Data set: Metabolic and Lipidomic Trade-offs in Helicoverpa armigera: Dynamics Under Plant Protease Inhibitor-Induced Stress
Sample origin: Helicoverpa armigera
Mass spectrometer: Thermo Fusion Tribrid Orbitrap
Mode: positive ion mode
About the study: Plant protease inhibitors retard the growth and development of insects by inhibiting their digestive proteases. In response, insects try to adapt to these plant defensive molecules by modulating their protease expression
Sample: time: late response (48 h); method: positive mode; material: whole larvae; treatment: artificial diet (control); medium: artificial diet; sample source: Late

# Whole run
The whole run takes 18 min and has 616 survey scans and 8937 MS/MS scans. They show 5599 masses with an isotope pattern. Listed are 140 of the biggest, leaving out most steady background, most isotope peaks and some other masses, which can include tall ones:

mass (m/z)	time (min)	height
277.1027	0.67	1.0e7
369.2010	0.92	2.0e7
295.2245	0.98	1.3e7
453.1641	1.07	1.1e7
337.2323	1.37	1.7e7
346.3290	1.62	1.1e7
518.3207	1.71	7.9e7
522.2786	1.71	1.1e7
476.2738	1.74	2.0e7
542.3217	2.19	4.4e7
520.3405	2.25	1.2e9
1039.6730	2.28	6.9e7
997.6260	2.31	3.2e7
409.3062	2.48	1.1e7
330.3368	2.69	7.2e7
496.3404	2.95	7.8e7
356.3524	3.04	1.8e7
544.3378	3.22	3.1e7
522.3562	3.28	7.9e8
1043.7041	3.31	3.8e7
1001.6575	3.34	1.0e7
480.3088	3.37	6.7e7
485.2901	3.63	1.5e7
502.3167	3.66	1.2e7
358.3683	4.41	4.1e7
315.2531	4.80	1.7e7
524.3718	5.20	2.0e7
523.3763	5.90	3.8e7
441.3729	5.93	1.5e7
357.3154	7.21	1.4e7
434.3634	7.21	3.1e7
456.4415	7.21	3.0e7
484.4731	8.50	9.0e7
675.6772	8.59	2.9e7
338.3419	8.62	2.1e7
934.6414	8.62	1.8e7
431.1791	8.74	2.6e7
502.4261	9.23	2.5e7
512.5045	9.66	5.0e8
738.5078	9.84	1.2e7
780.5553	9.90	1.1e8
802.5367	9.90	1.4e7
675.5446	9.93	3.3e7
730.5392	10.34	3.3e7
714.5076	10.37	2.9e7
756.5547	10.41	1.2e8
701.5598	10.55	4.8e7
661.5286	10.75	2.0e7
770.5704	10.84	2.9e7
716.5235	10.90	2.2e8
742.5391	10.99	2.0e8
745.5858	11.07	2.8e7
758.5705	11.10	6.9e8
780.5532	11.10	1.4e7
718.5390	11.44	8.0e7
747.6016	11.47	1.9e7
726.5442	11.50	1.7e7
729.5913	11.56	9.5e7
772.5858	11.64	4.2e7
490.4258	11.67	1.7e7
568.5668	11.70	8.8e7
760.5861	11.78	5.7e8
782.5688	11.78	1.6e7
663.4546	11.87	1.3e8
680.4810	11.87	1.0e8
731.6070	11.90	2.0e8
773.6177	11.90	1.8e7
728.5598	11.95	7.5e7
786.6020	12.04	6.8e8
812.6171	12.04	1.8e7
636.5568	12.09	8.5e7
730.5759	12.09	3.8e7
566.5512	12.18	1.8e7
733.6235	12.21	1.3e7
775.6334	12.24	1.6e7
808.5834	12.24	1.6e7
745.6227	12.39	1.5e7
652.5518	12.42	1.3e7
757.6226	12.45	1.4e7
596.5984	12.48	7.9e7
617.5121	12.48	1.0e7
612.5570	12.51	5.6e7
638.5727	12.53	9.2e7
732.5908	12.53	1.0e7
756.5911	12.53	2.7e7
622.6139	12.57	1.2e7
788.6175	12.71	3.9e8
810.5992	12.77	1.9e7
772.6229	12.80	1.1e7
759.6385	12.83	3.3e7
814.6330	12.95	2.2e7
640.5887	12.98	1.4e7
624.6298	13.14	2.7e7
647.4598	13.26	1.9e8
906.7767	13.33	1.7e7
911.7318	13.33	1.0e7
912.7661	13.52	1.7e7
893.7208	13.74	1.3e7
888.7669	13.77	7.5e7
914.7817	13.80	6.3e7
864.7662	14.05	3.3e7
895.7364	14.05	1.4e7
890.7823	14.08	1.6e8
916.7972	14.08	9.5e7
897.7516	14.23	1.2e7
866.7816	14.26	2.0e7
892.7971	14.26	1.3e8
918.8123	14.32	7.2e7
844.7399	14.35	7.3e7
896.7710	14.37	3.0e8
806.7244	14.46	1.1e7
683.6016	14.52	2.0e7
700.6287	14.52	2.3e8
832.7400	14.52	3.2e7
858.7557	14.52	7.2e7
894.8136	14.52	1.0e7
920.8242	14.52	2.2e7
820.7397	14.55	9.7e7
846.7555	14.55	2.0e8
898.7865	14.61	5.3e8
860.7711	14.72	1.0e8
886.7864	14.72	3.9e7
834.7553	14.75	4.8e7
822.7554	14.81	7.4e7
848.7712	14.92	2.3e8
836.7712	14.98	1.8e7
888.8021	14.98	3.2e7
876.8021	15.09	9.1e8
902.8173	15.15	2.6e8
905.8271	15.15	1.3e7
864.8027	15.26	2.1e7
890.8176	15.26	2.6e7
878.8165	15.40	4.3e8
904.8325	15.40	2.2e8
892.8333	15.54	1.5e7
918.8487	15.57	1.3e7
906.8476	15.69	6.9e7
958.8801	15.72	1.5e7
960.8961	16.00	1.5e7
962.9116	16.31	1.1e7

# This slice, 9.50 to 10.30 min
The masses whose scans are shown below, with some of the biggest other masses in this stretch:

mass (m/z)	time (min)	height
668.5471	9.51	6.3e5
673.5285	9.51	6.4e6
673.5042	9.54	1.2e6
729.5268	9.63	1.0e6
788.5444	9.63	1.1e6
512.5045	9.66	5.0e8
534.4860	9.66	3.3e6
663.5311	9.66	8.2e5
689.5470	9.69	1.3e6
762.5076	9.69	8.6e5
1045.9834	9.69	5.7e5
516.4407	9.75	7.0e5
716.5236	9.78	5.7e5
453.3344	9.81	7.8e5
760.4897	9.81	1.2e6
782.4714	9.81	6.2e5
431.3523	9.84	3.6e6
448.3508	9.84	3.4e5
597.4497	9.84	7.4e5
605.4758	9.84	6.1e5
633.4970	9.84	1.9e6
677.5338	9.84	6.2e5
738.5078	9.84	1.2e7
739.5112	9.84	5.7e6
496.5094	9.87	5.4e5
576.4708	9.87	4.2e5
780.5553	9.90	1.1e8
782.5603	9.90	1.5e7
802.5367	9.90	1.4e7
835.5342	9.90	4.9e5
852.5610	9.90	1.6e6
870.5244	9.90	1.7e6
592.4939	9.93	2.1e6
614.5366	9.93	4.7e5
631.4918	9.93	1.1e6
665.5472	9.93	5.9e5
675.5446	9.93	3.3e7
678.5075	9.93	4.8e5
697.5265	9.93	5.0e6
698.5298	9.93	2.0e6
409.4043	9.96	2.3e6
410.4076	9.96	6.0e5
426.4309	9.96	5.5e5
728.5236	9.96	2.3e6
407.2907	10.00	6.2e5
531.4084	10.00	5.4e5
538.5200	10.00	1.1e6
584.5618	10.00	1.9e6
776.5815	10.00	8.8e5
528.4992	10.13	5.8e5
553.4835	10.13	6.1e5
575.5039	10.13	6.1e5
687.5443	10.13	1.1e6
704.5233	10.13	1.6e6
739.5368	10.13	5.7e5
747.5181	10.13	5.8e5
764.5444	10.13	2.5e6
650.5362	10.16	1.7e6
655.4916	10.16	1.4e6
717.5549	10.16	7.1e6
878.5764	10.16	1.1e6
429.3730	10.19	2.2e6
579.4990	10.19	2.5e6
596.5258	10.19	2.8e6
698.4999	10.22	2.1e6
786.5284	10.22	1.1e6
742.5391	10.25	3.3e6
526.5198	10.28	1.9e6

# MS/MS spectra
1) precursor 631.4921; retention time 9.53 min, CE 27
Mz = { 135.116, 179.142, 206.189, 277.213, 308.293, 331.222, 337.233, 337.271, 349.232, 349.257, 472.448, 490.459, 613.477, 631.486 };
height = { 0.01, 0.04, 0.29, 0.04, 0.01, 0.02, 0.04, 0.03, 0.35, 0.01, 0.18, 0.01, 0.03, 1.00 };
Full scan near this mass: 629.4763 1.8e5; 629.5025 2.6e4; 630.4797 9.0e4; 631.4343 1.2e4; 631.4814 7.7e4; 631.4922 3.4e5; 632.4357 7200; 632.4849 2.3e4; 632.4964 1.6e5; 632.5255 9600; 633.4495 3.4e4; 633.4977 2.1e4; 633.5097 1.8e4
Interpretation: The ion is C39H67O6+. A better scan would help confirm this.

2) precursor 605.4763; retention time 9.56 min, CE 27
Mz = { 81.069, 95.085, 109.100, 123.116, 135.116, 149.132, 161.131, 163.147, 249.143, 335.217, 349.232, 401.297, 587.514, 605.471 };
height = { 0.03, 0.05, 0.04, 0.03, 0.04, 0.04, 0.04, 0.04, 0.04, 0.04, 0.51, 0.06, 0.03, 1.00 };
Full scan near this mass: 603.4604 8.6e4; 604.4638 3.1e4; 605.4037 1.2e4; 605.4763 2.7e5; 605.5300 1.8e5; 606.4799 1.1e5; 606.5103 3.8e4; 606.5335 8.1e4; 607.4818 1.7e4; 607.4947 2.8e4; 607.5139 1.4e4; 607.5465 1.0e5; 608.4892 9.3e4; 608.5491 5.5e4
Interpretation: Fragments with one fitting formula: 163.147 C12H19+, 161.131 C12H17+, 149.132 C11H17+, 135.116 C10H15+, 123.116 C9H15+, 109.100 C8H13+, 95.085 C7H11+, 81.069 C6H9+. Formula: undetermined. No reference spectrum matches.

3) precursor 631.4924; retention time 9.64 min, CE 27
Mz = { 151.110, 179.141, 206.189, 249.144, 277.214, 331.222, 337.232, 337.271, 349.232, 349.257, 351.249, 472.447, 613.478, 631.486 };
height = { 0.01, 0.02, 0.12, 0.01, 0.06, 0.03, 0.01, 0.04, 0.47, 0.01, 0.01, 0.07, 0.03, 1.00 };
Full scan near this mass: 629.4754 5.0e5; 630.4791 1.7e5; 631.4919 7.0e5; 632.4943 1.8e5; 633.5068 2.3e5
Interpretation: The ion is C39H67O6+. A better scan would help confirm this.

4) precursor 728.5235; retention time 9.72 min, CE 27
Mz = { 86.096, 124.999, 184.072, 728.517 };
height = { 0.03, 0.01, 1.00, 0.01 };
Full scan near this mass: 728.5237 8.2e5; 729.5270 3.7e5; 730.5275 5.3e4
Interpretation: [M+H]+ of PC 32:3, C40H74NO8P. (p = 0.97).
Assigned peaks:
- 728.517 = C40H75NO8P+ (precursor)
- 184.072 = C5H15NO4P+

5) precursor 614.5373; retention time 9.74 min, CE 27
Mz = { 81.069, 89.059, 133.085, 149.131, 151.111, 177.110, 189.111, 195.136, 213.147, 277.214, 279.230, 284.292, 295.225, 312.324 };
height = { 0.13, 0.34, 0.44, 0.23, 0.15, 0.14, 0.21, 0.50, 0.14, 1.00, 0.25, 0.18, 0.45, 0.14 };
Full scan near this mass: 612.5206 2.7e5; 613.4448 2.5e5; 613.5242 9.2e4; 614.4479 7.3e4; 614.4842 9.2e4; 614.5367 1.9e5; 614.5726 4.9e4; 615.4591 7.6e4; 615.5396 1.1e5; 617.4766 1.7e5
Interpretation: Fragments with one fitting formula: 151.111 C10H15O+, 149.131 C11H17+, 133.085 C6H13O3+, 89.059 C4H9O2+, 81.069 C6H9+. Formula: undetermined. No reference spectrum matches. The spectrum may be mixed.

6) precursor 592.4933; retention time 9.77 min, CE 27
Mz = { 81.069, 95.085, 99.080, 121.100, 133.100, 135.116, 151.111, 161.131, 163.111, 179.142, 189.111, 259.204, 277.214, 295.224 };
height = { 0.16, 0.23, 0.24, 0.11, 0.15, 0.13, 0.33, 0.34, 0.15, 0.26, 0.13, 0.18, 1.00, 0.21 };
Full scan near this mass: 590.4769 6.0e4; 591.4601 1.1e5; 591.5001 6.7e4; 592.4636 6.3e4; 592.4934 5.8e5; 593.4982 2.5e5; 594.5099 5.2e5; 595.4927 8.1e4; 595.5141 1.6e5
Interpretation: Ion formula probably C36H66NO5+. (p = 0.69).
Assigned peaks:
- 295.224 = C18H31O3+
- 277.214 = C18H29O2+
- 259.204 = C18H27O+
- 189.111 = C9H17O4+
- 179.142 = C12H19O+
- 163.111 = C11H15O+
- 161.131 = C12H17+
- 151.111 = C10H15O+
- 135.116 = C10H15+
- 133.100 = C10H13+
- 121.100 = C9H13+
- 99.080 = C6H11O+
- 95.085 = C7H11+
- 81.069 = C6H9+

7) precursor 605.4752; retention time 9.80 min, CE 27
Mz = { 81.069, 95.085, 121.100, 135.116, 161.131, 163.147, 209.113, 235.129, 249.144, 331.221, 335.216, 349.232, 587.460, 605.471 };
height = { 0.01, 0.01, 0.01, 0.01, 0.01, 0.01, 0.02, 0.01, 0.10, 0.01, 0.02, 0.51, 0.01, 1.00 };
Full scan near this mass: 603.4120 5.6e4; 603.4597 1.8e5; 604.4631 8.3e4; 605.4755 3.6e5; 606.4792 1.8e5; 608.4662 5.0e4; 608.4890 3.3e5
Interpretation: Ion formula probably C35H66NaO6+. (p = 0.62).
Assigned peaks:
- 605.471 = C35H66NaO6+ (precursor)
- 349.232 = C19H34NaO4+
- 249.144 = C13H22NaO3+

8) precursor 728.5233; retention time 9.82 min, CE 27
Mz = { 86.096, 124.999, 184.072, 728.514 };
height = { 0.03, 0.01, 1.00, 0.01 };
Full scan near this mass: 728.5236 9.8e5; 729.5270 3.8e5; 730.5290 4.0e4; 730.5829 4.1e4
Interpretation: [M+H]+ of PC 32:3, C40H74NO8P. (p = 0.97).
Assigned peaks:
- 728.514 = C40H75NO8P+ (precursor)
- 184.072 = C5H15NO4P+

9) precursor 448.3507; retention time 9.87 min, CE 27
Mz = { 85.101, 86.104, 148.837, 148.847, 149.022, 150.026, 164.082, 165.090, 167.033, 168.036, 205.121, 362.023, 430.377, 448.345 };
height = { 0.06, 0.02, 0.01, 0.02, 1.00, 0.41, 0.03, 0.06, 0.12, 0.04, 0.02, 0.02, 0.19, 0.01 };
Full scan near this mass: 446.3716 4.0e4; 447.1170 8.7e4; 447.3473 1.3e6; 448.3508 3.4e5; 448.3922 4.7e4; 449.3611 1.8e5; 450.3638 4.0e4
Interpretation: C28H47O4+; most likely C28H46O4 as [M+H]+. No structure assigned. What was isolated is the M+1 isotope of that ion. (p = 0.92)

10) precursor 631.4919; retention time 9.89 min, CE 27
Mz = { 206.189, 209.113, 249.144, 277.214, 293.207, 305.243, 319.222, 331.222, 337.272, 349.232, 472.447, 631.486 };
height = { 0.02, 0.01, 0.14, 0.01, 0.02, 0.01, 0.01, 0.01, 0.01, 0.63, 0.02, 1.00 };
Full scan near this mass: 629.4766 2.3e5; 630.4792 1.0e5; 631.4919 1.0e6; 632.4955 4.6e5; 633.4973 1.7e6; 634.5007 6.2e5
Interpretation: C37H68NaO6+; most likely C37H68O6 as [M+Na]+. No structure assigned. A better scan would help confirm this. (p = 0.87).
Assigned peaks:
- 631.486 = C37H68NaO6+ (precursor)
- 349.232 = C19H34NaO4+
- 249.144 = C13H22NaO3+

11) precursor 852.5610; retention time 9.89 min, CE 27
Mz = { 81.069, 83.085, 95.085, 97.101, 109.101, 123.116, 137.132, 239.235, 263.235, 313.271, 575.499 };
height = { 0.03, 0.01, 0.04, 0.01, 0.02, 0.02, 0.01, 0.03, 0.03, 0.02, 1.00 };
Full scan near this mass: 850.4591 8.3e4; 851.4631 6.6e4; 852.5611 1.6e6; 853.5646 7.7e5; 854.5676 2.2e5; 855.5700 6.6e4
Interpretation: phosphatidylinositol; PI 34:2; C43H79O13P; [M+NH4]+. Sum composition; the individual chains are not resolved.
Assigned peaks:
- 575.499 = C37H67O4+

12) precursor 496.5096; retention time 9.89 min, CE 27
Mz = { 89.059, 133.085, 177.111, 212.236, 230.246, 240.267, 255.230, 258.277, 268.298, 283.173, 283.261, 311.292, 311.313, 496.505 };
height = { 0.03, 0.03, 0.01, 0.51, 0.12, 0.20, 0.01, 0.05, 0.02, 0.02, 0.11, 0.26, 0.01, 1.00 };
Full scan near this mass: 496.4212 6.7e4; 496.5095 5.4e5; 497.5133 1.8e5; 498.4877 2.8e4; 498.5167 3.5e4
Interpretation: Ion formula probably C32H66NO2+. (p = 0.82). Likely class: Fatty Acyls.
Assigned peaks:
- 496.505 = C32H66NO2+ (precursor)
- 311.292 = C20H39O2+ (loss of C12H27N)
- 283.261 = C18H35O2+
- 268.298 = C18H38N+
- 258.277 = C16H36NO+
- 240.267 = C16H34N+
- 230.246 = C14H32NO+
- 212.236 = C14H30N+

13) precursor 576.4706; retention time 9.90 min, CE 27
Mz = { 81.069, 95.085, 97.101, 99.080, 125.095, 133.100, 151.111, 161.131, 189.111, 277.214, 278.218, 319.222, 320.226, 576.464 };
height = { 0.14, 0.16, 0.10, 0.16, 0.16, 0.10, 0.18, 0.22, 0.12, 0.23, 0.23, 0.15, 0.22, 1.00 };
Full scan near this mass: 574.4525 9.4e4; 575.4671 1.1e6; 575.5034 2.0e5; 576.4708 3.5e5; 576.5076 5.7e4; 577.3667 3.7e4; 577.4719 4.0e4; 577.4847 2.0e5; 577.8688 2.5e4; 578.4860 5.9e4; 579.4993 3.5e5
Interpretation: Fragments with one fitting formula: 161.131 C12H17+, 151.111 C10H15O+, 133.100 C10H13+, 125.095 C8H13O+, 99.080 C6H11O+, 97.101 C7H13+, 95.085 C7H11+, 81.069 C6H9+. Formula: undetermined. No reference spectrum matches.

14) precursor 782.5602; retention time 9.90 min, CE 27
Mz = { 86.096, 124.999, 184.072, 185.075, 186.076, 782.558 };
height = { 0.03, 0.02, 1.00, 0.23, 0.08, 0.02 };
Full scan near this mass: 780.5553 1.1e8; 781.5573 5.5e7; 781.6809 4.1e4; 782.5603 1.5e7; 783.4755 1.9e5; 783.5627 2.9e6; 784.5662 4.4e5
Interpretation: Probably PC 36:5, C44H78NO8P, as [M+H]+. What was isolated is the M+2 isotope of that ion. (p = 0.80)

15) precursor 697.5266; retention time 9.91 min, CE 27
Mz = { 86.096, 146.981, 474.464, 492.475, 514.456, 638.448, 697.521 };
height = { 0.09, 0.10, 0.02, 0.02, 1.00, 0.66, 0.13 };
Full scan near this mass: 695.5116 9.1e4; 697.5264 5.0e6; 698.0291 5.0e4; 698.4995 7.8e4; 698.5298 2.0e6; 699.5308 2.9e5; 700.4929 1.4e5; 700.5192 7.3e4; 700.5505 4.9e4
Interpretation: [M+Na]+ of SM 32:1;O2, C37H75N2O6P. (p = 0.97).
Assigned peaks:
- 697.521 = C37H75N2NaO6P+ (precursor)
- 638.448 = C34H66NNaO6P+ (loss of C3H9N)
- 514.456 = C32H61NNaO2+ (loss of C5H14NO4P)
- 146.981 = C2H5NaO4P+
- 86.096 = C5H12N+

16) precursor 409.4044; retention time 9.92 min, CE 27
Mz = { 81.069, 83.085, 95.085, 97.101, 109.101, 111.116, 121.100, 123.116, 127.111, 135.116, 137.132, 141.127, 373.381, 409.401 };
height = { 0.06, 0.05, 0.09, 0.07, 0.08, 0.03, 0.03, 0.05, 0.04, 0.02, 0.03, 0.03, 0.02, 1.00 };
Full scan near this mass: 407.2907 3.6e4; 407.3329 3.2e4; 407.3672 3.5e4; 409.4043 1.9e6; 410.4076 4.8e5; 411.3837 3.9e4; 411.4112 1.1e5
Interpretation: C27H53O2+; most likely C27H52O2 as [M+H]+. No structure assigned. (p = 0.93).
Assigned peaks:
- 409.401 = C27H53O2+ (precursor)
- 373.381 = C27H49+ (loss of 2 H2O)
- 141.127 = C9H17O+
- 137.132 = C10H17+
- 135.116 = C10H15+
- 127.111 = C8H15O+
- 123.116 = C9H15+
- 121.100 = C9H13+
- 111.116 = C8H15+
- 109.101 = C8H13+
- 97.101 = C7H13+
- 95.085 = C7H11+
- 83.085 = C6H11+
- 81.069 = C6H9+

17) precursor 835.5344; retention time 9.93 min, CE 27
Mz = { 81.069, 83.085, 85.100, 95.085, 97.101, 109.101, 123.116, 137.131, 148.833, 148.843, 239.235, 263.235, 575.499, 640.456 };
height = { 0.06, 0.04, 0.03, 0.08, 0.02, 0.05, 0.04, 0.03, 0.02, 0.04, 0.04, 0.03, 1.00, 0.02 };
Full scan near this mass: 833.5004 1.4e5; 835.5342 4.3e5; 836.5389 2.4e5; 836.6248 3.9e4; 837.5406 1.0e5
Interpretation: Comes out with scan 11, and together they fit one molecule, C43H79O13P, as [M+NH4]+ there and [M+H]+ here. So this ion is probably C43H80O13P+.
Assigned peaks:
- 575.499 = C37H67O4+
- 239.235 = C16H31O+
- 123.116 = C9H15+
- 109.101 = C8H13+
- 95.085 = C7H11+
- 81.069 = C6H9+

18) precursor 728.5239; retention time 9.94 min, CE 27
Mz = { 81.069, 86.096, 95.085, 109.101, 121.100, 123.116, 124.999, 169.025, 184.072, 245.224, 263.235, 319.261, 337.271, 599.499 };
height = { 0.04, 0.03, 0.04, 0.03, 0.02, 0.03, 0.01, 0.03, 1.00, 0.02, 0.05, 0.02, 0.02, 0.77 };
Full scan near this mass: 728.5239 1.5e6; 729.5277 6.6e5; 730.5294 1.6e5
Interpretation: Lipid: PC 32:3 (C40H74NO8P, [M+H]+).
Assigned peaks:
- 599.499 = C39H67O4+
- 263.235 = C18H31O+
- 184.072 = C5H15NO4P+
- 95.085 = C7H11+

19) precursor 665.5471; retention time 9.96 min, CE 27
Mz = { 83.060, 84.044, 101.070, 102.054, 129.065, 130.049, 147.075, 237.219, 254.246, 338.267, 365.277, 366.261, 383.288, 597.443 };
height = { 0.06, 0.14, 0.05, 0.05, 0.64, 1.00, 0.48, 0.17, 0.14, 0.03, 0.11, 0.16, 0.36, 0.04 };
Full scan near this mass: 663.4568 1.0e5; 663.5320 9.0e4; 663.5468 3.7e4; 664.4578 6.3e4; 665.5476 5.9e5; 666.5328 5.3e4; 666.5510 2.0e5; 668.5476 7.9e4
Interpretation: C39H73N2O6+; most likely C39H72N2O6 as [M+H]+. No structure assigned. (p = 0.91).
Assigned peaks:
- 383.288 = C21H39N2O4+
- 366.261 = C21H36NO4+
- 365.277 = C21H37N2O3+
- 254.246 = C16H32NO+
- 237.219 = C16H29O+
- 147.075 = C5H11N2O3+
- 130.049 = C5H8NO3+
- 129.065 = C5H9N2O2+
- 102.054 = C4H8NO2+
- 101.070 = C4H9N2O+
- 84.044 = C4H6NO+
- 83.060 = C4H7N2+
Candidates for C39H72N2O6 [M+H]+, with the chance of each:
- CCCCCCCCC=CCCCCCCCC(=O)OC(CCCCCCCC)CCCCCCC(=O)NC(CCC(N)=O)C(=O)O (in silico) (0.05)
- CCCCCCCCC=CCCCCCCCC(=O)OC(CCCCCCC)CCCCCCCC(=O)NC(CCC(N)=O)C(=O)O (in silico) (0.05)
- none of these (0.90)

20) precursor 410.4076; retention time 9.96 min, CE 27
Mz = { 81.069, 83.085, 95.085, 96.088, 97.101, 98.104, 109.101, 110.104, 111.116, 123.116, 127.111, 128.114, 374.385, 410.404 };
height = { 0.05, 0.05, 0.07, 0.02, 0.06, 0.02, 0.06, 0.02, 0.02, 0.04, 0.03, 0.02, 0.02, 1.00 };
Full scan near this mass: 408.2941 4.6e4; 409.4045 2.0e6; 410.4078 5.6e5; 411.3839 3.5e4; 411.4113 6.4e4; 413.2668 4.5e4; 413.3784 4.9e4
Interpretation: C27H53O2+; most likely C27H52O2 as [M+H]+. No structure assigned. What was isolated is the M+1 isotope of that ion. (p = 0.86)

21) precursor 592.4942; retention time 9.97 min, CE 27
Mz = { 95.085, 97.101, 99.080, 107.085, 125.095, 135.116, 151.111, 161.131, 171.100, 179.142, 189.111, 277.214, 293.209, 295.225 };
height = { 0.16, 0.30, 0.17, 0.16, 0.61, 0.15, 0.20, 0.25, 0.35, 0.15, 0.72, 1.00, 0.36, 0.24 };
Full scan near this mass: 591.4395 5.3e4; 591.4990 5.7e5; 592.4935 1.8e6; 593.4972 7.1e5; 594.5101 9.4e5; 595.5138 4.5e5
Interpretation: Ion formula probably C36H66NO5+. (p = 0.69).
Assigned peaks:
- 295.225 = C18H31O3+
- 293.209 = C18H29O3+
- 277.214 = C18H29O2+
- 189.111 = C9H17O4+
- 179.142 = C12H19O+
- 171.100 = C9H15O3+
- 161.131 = C12H17+
- 151.111 = C10H15O+
- 135.116 = C10H15+
- 125.095 = C8H13O+
- 107.085 = C8H11+
- 99.080 = C6H11O+
- 97.101 = C7H13+
- 95.085 = C7H11+

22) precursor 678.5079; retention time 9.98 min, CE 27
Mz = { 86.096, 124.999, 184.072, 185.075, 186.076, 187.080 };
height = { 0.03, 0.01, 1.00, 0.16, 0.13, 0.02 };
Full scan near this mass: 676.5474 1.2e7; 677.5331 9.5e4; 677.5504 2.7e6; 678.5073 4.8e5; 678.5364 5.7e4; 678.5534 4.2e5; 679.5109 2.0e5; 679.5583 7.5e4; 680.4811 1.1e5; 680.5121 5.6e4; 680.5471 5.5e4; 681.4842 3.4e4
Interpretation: C36H73NO8P+; most likely C36H72NO8P as [M+H]+. No structure assigned. (p = 0.99).
Assigned peaks:
- 184.072 = C5H15NO4P+

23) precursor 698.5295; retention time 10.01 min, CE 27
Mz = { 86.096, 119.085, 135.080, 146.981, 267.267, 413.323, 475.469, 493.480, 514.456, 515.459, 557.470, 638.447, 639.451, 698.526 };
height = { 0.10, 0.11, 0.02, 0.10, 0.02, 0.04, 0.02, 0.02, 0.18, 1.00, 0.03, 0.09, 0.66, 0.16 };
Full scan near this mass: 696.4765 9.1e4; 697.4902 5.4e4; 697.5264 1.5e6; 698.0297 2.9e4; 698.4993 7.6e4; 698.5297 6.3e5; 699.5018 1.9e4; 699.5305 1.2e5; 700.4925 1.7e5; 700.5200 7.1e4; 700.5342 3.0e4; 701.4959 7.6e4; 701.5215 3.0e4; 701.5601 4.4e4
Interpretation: [M+Na]+ of SM 32:1;O2, C37H75N2O6P. What was isolated is the M+1 isotope of that ion. (p = 0.90)

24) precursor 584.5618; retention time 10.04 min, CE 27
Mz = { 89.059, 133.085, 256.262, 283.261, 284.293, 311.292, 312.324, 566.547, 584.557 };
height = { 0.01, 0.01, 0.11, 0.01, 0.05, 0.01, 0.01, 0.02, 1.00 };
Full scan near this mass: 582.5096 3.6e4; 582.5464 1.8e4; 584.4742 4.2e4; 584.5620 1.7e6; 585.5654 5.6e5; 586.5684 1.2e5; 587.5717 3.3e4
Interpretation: The ion is C36H74NO4+. (p = 0.97).
Assigned peaks:
- 584.557 = C36H74NO4+ (precursor)
- 566.547 = C36H72NO3+ (loss of H2O)
- 312.324 = C20H42NO+
- 311.292 = C20H39O2+
- 284.293 = C18H38NO+
- 283.261 = C18H35O2+
- 256.262 = C16H34NO+

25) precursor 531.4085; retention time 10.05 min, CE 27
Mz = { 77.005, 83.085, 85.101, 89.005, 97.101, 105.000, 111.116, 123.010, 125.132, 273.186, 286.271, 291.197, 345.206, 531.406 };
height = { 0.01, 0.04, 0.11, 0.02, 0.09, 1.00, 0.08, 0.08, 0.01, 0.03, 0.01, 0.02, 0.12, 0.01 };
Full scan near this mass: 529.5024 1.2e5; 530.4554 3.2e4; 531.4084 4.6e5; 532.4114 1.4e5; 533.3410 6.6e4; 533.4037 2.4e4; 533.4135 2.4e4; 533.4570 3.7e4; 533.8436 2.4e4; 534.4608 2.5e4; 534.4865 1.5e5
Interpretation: C30H59O5S+; most likely C30H58O5S as [M+H]+. No structure assigned. (p = 0.98).
Assigned peaks:
- 531.406 = C30H59O5S+ (precursor)
- 345.206 = C18H33O4S+ (loss of C12H26O)
- 123.010 = C3H7O3S+
- 111.116 = C8H15+
- 105.000 = C3H5O2S+
- 97.101 = C7H13+
- 85.101 = C6H13+
Candidates for C30H58O5S [M+H]+, with the chance of each:
- Didodecyl 3,3'-sulphinylbispropionate, CCCCCCCCCCCCOC(=O)CC[S+]([O-])CCC(=O)OCCCCCCCCCCCC (0.44)
- CCCCCCCCCCCCOC(=O)CCSCCC(=O)OCCCCCCC(O)CCCCC (0.04)
- CCCCCCCCCCCCOC(=O)CCSCC(O)C(=O)OCCCCCCCCCCCC (0.03)
- CCCCCCCCCCCCOC(=O)CCSCCC(=O)OCCCCCCCCCCCCO (in silico) (0.03)
- none of these (0.46)

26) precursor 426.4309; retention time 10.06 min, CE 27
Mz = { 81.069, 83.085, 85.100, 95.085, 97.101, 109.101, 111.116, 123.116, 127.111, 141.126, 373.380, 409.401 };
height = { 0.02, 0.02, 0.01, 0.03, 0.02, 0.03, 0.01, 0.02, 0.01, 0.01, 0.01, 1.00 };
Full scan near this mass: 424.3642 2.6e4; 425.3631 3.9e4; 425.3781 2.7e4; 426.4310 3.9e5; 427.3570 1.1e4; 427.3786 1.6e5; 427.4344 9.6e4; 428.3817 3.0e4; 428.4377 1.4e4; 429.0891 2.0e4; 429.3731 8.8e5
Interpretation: Comes out with scan 16, and the two masses fit one molecule, C27H52O2, as [M+H]+ there and [M+NH4]+ here. So this ion is probably C27H56NO2+.
Assigned peaks:
- 409.401 = C27H53O2+ (loss of NH3)

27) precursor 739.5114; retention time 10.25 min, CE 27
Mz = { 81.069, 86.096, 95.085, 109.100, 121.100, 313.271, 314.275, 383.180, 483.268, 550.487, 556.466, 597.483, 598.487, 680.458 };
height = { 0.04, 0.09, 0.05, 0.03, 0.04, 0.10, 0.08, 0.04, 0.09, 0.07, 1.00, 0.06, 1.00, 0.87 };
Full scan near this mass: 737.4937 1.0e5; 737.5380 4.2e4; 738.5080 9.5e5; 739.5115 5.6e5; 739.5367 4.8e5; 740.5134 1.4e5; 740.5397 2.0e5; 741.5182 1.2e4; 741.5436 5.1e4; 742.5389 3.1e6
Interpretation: The ion is C41H73NO8P+. What was isolated is the M+1 isotope of that ion.

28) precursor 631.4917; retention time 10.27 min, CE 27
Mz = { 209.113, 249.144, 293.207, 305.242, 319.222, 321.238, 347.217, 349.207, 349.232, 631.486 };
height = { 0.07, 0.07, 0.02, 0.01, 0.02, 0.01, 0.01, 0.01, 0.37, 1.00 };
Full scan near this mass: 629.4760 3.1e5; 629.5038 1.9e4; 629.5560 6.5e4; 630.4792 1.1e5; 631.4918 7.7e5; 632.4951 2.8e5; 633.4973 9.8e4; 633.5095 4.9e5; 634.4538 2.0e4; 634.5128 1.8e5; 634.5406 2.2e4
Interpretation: Formula candidates: C37H68NaO6+, score 0.37. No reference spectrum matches.

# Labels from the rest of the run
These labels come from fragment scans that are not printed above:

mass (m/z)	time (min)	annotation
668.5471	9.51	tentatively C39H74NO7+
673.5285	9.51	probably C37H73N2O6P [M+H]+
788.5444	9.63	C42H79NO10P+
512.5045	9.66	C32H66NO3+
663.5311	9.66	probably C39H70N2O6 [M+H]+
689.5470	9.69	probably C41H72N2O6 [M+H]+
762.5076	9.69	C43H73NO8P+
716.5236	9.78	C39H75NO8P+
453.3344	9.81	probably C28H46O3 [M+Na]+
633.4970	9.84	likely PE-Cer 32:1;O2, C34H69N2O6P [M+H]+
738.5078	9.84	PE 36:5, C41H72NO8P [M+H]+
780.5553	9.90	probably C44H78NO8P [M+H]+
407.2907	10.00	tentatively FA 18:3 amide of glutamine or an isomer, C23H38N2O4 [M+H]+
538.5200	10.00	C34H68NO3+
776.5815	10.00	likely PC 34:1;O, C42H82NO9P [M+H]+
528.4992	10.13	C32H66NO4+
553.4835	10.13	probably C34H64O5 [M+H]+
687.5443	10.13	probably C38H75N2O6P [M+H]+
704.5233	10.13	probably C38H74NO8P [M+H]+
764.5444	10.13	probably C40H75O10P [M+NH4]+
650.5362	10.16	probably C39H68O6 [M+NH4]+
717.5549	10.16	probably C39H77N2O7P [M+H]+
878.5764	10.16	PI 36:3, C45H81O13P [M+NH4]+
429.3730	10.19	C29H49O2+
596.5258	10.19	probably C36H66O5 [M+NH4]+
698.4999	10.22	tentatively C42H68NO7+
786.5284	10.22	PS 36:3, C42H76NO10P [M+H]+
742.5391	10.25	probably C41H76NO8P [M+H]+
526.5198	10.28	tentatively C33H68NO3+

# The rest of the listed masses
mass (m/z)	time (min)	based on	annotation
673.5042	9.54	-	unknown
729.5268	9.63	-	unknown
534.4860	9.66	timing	probably [M+Na]+ of the molecule that gives 512.5045 (C32H65NO3)
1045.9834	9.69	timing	probably [2M+Na]+ of the molecule that gives 512.5045 (C32H65NO3)
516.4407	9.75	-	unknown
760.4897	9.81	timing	probably [M+Na]+ of the molecule that gives 738.5078 (PE 36:5)
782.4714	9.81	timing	probably [M+2Na-H]+ of the molecule that gives 738.5078 (PE 36:5)
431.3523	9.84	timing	probably [M+H]+ of the molecule that gives 453.3344 (C28H46O3)
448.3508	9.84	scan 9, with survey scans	probably an isotope peak of 447.3472
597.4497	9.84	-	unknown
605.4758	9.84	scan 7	tentatively C35H66NaO6+
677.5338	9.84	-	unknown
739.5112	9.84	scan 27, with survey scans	probably an isotope peak of 738.5078
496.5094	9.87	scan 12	tentatively C32H66NO2+
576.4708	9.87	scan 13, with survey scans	probably an isotope peak of 575.4670
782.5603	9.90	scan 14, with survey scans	probably an isotope peak of 780.5553
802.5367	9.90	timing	probably [M+Na]+ of the molecule that gives 780.5553 (C44H78NO8P)
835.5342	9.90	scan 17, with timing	probably [M+H]+ of the molecule that gives 852.5610 (PI 34:2)
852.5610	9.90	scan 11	PI 34:2, C43H79O13P [M+NH4]+
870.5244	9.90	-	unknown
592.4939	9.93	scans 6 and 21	tentatively C36H66NO5+
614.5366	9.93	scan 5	unknown
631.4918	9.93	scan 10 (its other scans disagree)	probably C37H68O6 [M+Na]+
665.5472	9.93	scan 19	probably C39H72N2O6 [M+H]+
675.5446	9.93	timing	probably [M+H]+ of the molecule that gives 697.5265 (SM 32:1;O2)
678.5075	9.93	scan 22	probably C36H72NO8P [M+H]+
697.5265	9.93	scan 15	SM 32:1;O2, C37H75N2O6P [M+Na]+
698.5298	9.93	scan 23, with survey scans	probably an isotope peak of 697.5265
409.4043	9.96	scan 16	probably C27H52O2 [M+H]+
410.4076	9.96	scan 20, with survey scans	probably an isotope peak of 409.4043
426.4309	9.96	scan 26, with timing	probably [M+NH4]+ of the molecule that gives 409.4043 (C27H52O2)
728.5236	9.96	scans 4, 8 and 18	PC 32:3, C40H74NO8P [M+H]+
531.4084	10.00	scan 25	probably C30H58O5S [M+H]+
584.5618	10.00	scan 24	C36H74NO4+
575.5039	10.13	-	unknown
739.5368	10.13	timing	probably [M+Na]+ of the molecule that gives 717.5549 (C39H77N2O7P)
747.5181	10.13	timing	probably [M+H]+ of the molecule that gives 764.5444 (C40H75O10P)
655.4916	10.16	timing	probably [M+Na]+ of the molecule that gives 650.5362 (C39H68O6)
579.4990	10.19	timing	probably [M+H]+ of the molecule that gives 596.5258 (C36H66O5)

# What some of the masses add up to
- At 9.66 min, 3 masses probably come from one molecule, C32H65NO3: 512.5045 [M+H]+, 534.4860 [M+Na]+ and 1045.9834 [2M+Na]+.
- At 9.81 min, 2 masses probably come from one molecule, C28H46O3: 453.3344 [M+Na]+ and 431.3523 [M+H]+.
- At 9.84 min, 3 masses probably come from one molecule, PE 36:5 (C41H72NO8P): 738.5078 [M+H]+, 760.4897 [M+Na]+ and 782.4714 [M+2Na-H]+.
- At 9.90 min, 2 masses probably come from one molecule, PI 34:2 (C43H79O13P): 852.5610 [M+NH4]+ and 835.5342 [M+H]+.
- At 9.90 min, 2 masses probably come from one molecule, C44H78NO8P: 780.5553 [M+H]+ and 802.5367 [M+Na]+.
- At 9.93 min, 2 masses probably come from one molecule, SM 32:1;O2 (C37H75N2O6P): 697.5265 [M+Na]+ and 675.5446 [M+H]+.
- At 9.96 min, 2 masses probably come from one molecule, C27H52O2: 409.4043 [M+H]+ and 426.4309 [M+NH4]+.
- At 10.13 min, 2 masses probably come from one molecule, C40H75O10P: 764.5444 [M+NH4]+ and 747.5181 [M+H]+.
- At 10.16 min, 2 masses probably come from one molecule, C39H77N2O7P: 717.5549 [M+H]+ and 739.5368 [M+Na]+.
- At 10.16 min, 2 masses probably come from one molecule, C39H68O6: 650.5362 [M+NH4]+ and 655.4916 [M+Na]+.
- At 10.19 min, 2 masses probably come from one molecule, C36H66O5: 596.5258 [M+NH4]+ and 579.4990 [M+H]+.